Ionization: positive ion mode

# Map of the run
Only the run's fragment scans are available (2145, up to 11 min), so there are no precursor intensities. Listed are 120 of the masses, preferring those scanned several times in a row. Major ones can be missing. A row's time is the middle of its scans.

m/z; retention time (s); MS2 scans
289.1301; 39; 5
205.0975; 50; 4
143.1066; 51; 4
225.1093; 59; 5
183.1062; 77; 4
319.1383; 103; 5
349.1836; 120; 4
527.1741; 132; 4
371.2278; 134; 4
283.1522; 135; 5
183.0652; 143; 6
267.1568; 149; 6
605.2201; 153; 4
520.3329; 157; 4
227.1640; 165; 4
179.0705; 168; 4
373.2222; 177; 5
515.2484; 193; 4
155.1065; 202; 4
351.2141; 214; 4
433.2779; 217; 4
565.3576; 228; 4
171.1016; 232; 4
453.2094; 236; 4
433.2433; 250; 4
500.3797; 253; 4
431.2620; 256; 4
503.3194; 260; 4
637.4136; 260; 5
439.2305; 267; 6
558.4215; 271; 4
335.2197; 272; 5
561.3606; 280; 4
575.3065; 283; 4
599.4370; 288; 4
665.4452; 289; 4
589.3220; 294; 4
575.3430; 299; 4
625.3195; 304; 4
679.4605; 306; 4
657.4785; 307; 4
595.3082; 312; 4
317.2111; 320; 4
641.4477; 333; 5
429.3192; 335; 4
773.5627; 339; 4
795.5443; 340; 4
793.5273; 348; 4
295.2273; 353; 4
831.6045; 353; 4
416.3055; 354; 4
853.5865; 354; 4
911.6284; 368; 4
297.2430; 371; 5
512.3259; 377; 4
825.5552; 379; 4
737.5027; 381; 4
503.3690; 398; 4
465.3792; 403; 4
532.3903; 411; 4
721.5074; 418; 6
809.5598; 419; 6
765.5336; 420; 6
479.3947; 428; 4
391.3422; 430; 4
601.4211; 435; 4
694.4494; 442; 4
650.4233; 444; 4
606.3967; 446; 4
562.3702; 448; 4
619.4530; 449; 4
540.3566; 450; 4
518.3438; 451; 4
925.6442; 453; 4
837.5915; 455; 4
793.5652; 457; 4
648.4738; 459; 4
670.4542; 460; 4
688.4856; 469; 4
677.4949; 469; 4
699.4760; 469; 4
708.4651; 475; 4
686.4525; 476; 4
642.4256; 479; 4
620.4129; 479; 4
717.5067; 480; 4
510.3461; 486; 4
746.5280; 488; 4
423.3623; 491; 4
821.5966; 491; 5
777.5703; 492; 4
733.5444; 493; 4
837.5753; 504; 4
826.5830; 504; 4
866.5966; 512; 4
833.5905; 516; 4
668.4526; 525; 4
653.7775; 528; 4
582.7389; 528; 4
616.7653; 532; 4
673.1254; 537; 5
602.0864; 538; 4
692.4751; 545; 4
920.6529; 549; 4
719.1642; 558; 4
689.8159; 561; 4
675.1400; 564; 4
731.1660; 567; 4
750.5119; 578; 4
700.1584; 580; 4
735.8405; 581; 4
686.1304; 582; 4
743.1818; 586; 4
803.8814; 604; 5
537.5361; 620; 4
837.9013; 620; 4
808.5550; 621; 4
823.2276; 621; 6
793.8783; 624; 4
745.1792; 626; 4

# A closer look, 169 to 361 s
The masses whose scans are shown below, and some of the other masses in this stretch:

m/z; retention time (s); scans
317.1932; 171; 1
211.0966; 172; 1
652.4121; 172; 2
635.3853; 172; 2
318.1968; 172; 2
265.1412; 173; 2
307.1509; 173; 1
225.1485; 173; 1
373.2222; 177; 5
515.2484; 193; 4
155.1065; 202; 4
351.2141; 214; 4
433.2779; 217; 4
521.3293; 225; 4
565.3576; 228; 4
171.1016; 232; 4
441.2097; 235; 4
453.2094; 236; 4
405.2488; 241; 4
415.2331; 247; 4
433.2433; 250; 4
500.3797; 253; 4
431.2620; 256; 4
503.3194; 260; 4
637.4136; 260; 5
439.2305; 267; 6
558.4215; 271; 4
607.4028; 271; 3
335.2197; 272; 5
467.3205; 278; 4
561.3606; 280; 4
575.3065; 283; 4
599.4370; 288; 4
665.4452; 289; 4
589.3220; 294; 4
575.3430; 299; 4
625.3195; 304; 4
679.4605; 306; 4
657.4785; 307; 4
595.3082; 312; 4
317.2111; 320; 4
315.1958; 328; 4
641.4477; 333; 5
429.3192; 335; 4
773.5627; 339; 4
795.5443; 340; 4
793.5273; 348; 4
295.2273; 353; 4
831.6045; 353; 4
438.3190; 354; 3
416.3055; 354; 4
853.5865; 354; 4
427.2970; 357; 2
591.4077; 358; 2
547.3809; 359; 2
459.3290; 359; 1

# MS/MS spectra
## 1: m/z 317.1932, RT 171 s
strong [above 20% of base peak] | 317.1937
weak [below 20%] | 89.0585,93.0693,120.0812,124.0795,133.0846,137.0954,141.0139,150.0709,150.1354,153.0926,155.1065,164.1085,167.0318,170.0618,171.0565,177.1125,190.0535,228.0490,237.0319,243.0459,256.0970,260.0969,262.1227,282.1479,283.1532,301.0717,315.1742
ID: By mass alone: 93.0693 C7H9+.

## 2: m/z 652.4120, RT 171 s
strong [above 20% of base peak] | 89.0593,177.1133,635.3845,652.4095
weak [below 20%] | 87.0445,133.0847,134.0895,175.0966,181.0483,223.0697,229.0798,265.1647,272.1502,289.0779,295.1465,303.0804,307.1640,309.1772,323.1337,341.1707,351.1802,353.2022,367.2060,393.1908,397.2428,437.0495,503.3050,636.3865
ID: Likely HO-PEG14-OH, OCCOCCOCCOCCOCCOCCOCCOCCOCCOCCOCCOCCOCCOCCO (C28H58O15, [M+NH4]+). (p = 0.71).
Candidates for C28H58O15 [M+NH4]+, with the chance of each:
- 0.71 HO-PEG14-OH, OCCOCCOCCOCCOCCOCCOCCOCCOCCOCCOCCOCCOCCOCCO
- 0.29 other
Peaks:
- 87.0445 = C4H7O2+
- 89.0593 = C4H9O2+ (piece *CCOCCO)
- 133.0847 = C6H13O3+ (piece *CCOCCOCCO)
- 175.0966 = C8H15O4+
- 181.0483 = C9H9O4+
- 265.1647 = C12H25O6+ (piece *CCOCCOCCOCCOCCOCCO)
- 289.0779 = C11H15NO8+•
- 295.1465 = C23H19+
- 323.1337 = C13H23O9+
- 351.1802 = C19H27O6+
- 503.3050 = C22H47O12+ (piece *OCCOCCOCCOCCOCCOCCOCCOCCOCCOCCOCCO)
- 635.3845 = C28H59O15+
- 652.4095 = precursor

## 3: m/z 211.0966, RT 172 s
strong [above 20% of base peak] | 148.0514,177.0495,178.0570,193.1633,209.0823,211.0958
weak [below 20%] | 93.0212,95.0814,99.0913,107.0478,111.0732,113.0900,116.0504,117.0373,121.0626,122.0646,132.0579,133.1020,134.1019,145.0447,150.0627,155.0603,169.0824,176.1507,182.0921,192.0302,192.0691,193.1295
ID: Best ion formula, uncertain: C11H15O4+. A better scan would help confirm this.

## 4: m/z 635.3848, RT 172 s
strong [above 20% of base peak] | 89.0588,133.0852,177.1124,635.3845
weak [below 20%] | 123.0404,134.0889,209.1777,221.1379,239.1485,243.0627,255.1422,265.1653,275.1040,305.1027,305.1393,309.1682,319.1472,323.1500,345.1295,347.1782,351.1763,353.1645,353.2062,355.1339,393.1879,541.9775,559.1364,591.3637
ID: Appears at about the same time as scan 2, and together they fit one molecule, C28H58O15, as [M+NH4]+ there and [M+H]+ here. Likely HO-PEG14-OH, OCCOCCOCCOCCOCCOCCOCCOCCOCCOCCOCCOCCOCCOCCO (C28H58O15, [M+H]+). (p = 0.83).
Candidates for C28H58O15 [M+H]+, with the chance of each:
- 0.83 HO-PEG14-OH, OCCOCCOCCOCCOCCOCCOCCOCCOCCOCCOCCOCCOCCOCCO
- 0.17 other
Peaks:
- 89.0588 = C4H9O2+ (piece *CCOCCO)
- 133.0852 = C6H13O3+ (piece *CCOCCOCCO)
- 177.1124 = C8H17O4+ (piece *CCOCCOCCOCCO)
- 221.1379 = C10H21O5+ (piece *CCOCCOCCOCCOCCO)
- 239.1485 = C10H23O6+ (piece *OCCOCCOCCOCCOCCO)
- 255.1422 = C10H23O7+
- 265.1653 = C12H25O6+ (piece *CCOCCOCCOCCOCCOCCO)
- 305.1027 = C16H17O6+
- 309.1682 = C17H25O5+
- 635.3845 = precursor

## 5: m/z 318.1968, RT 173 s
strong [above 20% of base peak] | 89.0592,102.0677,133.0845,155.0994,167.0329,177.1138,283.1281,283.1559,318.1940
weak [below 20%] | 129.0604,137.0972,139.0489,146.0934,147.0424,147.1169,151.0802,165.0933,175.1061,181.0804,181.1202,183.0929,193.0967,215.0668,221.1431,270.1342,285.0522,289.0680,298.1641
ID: By mass alone: 147.1169 C11H15+, 89.0592 C4H9O2+. Commonly read as 89.0592 (polyethylene glycol unit), though other structures fit.

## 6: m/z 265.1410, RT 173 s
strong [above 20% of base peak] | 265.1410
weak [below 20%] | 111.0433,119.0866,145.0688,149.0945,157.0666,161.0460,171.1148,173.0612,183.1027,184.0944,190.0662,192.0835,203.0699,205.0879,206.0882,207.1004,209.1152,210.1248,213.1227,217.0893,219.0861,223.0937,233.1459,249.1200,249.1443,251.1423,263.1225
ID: Best ion formula, uncertain: C13H22NaO4+. A better scan would help confirm this.

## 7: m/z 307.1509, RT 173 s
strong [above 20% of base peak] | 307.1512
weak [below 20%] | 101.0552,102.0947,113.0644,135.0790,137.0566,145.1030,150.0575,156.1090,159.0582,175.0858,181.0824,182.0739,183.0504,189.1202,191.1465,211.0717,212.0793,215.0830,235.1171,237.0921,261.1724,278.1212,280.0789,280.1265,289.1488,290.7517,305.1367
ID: Best ion formula, uncertain: C15H24NaO5+. A better scan would help confirm this.

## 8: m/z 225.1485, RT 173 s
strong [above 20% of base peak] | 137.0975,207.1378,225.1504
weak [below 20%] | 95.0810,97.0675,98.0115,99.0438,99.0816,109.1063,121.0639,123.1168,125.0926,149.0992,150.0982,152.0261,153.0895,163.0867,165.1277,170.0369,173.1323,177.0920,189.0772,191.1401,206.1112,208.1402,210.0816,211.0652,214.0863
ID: C13H21O3+; most likely C13H20O3 as [M+H]+. No structure assigned. (p = 0.77).
Peaks:
- 99.0438 = C5H7O2+
- 121.0639 = C8H9O+
- 123.1168 = C9H15+
- 165.1277 = C11H17O+
- 207.1378 = C13H19O2+
- 225.1504 = precursor

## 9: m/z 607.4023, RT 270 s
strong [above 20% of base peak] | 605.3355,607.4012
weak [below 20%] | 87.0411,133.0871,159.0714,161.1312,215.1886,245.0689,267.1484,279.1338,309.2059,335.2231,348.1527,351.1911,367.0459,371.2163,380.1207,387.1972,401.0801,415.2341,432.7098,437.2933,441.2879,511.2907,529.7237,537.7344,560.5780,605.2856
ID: Best ion formula, uncertain: C29H60NaO11+. Another ion of the same compound would help confirm this.

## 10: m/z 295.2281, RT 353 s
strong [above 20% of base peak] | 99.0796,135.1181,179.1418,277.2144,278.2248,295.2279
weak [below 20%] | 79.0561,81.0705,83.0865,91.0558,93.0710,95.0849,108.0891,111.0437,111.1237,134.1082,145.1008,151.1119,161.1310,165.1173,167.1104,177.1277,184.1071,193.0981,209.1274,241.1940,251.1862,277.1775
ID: Ion formula C18H31O3+; adduct and structure open. A better scan would help confirm this.

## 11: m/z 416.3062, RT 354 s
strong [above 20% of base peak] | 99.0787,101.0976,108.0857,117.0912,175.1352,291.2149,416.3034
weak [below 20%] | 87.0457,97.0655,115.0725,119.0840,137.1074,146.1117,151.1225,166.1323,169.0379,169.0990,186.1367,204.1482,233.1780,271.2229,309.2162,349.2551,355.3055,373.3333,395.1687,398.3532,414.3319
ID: By mass alone: 151.1225 C9H15N2+, 137.1074 C8H13N2+, 117.0912 C6H13O2+.

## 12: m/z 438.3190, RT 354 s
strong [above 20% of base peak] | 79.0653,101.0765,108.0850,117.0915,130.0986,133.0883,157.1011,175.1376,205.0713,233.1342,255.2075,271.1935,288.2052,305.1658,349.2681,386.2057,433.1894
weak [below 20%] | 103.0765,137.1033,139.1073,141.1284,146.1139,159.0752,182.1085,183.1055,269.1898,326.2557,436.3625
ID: Best ion formula, uncertain: C25H44NO5+. A better scan would help confirm this.

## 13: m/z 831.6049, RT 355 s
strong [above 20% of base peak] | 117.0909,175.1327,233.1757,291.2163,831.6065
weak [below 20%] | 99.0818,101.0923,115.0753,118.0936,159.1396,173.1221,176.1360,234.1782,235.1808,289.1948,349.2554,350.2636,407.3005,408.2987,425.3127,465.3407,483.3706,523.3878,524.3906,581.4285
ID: [M+H]+ of C42H86O15; best candidate, uncertain: CC(O)COC(C)COC(C)COC(C)COC(C)COC(C)COC(C)COC(C)COC(C)COC(C)COC(C)COC(C)COC(C)COC(C)CO. A better scan would help confirm this. (p = 0.66).
Candidates for C42H86O15 [M+H]+, with the chance of each:
- 0.66 CC(O)COC(C)COC(C)COC(C)COC(C)COC(C)COC(C)COC(C)COC(C)COC(C)COC(C)COC(C)COC(C)COC(C)CO
- 0.34 other
Peaks:
- 115.0753 = C6H11O2+
- 117.0909 = C6H13O2+
- 175.1327 = C9H19O3+
- 291.2163 = C15H31O5+
- 407.3005 = C21H43O7+
- 465.3407 = C24H49O8+
- 831.6065 = precursor

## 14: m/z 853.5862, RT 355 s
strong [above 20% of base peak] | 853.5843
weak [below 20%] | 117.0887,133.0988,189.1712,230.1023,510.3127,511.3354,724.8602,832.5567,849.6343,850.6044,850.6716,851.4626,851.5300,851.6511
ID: Appears at about the same time as scan 13, and together they fit one molecule, C42H86O15, as [M+H]+ there and [M+Na]+ here. The ion is then C42H86NaO15+.

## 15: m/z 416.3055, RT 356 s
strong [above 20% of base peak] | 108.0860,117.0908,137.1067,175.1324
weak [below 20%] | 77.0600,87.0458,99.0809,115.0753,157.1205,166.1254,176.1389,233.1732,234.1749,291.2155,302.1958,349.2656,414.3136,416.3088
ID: By mass alone: 137.1067 C8H13N2+, 117.0908 C6H13O2+, 115.0753 C6H11O2+, 99.0809 C6H11O+.

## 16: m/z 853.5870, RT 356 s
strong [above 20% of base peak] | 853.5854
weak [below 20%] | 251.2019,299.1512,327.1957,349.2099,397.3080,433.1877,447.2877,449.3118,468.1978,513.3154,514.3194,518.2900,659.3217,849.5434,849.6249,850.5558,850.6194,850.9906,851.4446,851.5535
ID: Elutes with scan 13, and together they fit one molecule, C42H86O15, as [M+H]+ there and [M+Na]+ here. So this ion is probably C42H86NaO15+.

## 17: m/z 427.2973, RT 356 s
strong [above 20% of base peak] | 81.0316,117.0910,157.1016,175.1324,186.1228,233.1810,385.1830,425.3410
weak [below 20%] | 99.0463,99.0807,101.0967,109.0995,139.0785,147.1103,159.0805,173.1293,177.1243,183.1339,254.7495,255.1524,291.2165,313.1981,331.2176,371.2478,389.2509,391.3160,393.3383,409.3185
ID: By mass alone: 157.1016 C12H13+, 117.0910 C6H13O2+, 101.0967 C6H13O+, 99.0807 C6H11O+.

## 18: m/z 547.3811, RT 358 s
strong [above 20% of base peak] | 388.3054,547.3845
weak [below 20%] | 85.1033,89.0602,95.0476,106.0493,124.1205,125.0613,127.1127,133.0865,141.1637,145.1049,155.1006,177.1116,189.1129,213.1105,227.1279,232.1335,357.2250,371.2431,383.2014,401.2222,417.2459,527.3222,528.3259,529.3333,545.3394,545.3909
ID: By mass alone: 141.1637 C10H21+, 106.0493 C3H8NO3+, 89.0602 C4H9O2+.

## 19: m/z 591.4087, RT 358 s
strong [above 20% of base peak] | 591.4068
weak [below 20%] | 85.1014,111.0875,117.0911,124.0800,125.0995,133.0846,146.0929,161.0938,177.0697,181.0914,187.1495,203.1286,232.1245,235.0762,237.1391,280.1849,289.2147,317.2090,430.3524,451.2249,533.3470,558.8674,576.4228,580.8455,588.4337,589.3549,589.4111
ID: Best ion formula, uncertain: C29H60NaO10+. Another ion of the same compound would help confirm this.

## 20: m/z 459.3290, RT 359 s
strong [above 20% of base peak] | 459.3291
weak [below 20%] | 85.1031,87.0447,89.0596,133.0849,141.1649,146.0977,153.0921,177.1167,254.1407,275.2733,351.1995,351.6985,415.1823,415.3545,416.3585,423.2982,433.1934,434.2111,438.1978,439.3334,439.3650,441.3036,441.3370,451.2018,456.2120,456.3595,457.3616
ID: Best ion formula, uncertain: C23H48NaO7+. Another ion of the same compound would help confirm this.

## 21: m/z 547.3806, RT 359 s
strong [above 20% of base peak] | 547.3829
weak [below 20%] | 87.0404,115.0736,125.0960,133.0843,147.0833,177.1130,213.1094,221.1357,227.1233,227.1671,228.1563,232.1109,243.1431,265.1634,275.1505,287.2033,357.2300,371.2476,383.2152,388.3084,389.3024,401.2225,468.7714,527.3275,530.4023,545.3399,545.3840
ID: Best ion formula, uncertain: C27H56NaO9+. Another ion of the same compound would help confirm this.

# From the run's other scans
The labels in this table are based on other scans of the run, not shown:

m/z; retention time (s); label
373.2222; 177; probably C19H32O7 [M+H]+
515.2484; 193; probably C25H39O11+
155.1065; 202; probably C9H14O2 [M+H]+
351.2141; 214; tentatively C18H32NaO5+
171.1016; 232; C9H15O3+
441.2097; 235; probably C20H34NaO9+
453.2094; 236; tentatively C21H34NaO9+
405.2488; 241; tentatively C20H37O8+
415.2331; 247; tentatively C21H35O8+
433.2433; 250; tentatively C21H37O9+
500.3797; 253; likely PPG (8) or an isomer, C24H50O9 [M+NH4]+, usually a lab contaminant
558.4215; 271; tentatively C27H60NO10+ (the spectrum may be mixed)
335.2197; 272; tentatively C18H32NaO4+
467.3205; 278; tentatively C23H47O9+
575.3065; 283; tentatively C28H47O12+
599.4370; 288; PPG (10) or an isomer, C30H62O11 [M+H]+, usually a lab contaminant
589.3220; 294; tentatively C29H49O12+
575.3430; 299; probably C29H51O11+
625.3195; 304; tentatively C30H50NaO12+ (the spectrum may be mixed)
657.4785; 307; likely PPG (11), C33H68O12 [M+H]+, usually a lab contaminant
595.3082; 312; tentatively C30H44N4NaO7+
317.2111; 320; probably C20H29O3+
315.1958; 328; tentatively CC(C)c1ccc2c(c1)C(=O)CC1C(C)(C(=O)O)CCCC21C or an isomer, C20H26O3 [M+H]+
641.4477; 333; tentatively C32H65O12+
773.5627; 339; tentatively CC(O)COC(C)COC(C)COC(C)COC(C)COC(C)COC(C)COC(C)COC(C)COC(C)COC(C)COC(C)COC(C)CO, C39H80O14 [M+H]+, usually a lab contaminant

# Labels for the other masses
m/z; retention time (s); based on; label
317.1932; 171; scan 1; unlabelled
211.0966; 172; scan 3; tentatively C11H15O4+
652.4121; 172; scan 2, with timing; probably [M+NH4]+ of the molecule that gives 635.3853 (likely HO-PEG14-OH), usually a lab contaminant
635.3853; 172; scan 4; likely HO-PEG14-OH, C28H58O15 [M+H]+, usually a lab contaminant
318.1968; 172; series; probably an ethoxylated polymer, one of a series 44.026 Da apart in neutral mass
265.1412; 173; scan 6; tentatively C13H22NaO4+
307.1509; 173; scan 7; tentatively C15H24NaO5+
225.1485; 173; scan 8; probably C13H20O3 [M+H]+
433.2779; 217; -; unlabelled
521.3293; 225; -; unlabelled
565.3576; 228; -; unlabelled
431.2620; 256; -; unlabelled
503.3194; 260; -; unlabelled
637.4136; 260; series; probably an ethoxylated polymer, one of a series 44.026 Da apart in neutral mass
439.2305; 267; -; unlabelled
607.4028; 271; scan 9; tentatively C29H60NaO11+
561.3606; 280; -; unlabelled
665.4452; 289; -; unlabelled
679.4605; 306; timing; probably [M+Na]+ of the molecule that gives 657.4785 (likely PPG (11)), usually a lab contaminant
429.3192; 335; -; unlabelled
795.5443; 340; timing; probably [M+Na]+ of the molecule that gives 773.5627 (C39H80O14), usually a lab contaminant
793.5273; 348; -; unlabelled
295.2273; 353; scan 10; probably C18H31O3+
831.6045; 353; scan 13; tentatively CC(O)COC(C)COC(C)COC(C)COC(C)COC(C)COC(C)COC(C)COC(C)COC(C)COC(C)COC(C)COC(C)COC(C)CO, C42H86O15 [M+H]+, usually a lab contaminant
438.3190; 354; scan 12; tentatively C25H44NO5+
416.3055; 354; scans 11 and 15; unlabelled
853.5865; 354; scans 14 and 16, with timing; probably [M+Na]+ of the molecule that gives 831.6045 (C42H86O15), usually a lab contaminant
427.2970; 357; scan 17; unlabelled
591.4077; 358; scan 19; tentatively C29H60NaO10+
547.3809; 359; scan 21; tentatively C27H56NaO9+
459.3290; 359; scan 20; tentatively C23H48NaO7+

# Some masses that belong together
- At 172 s, 2 masses probably come from one molecule, likely HO-PEG14-OH (C28H58O15), usually a lab contaminant: 635.3853 [M+H]+ and 652.4121 [M+NH4]+.
- At 307 s, 2 masses probably come from one molecule, likely PPG (11) (C33H68O12), usually a lab contaminant: 657.4785 [M+H]+ and 679.4605 [M+Na]+.
- At 339 s, 2 masses probably come from one molecule, tentatively CC(O)COC(C)COC(C)COC(C)COC(C)COC(C)COC(C)COC(C)COC(C)COC(C)COC(C)COC(C)COC(C)CO (C39H80O14), usually a lab contaminant: 773.5627 [M+H]+ and 795.5443 [M+Na]+.
- At 353 s, 2 masses probably come from one molecule, tentatively CC(O)COC(C)COC(C)COC(C)COC(C)COC(C)COC(C)COC(C)COC(C)COC(C)COC(C)COC(C)COC(C)COC(C)CO (C42H86O15), usually a lab contaminant: 831.6045 [M+H]+ and 853.5865 [M+Na]+.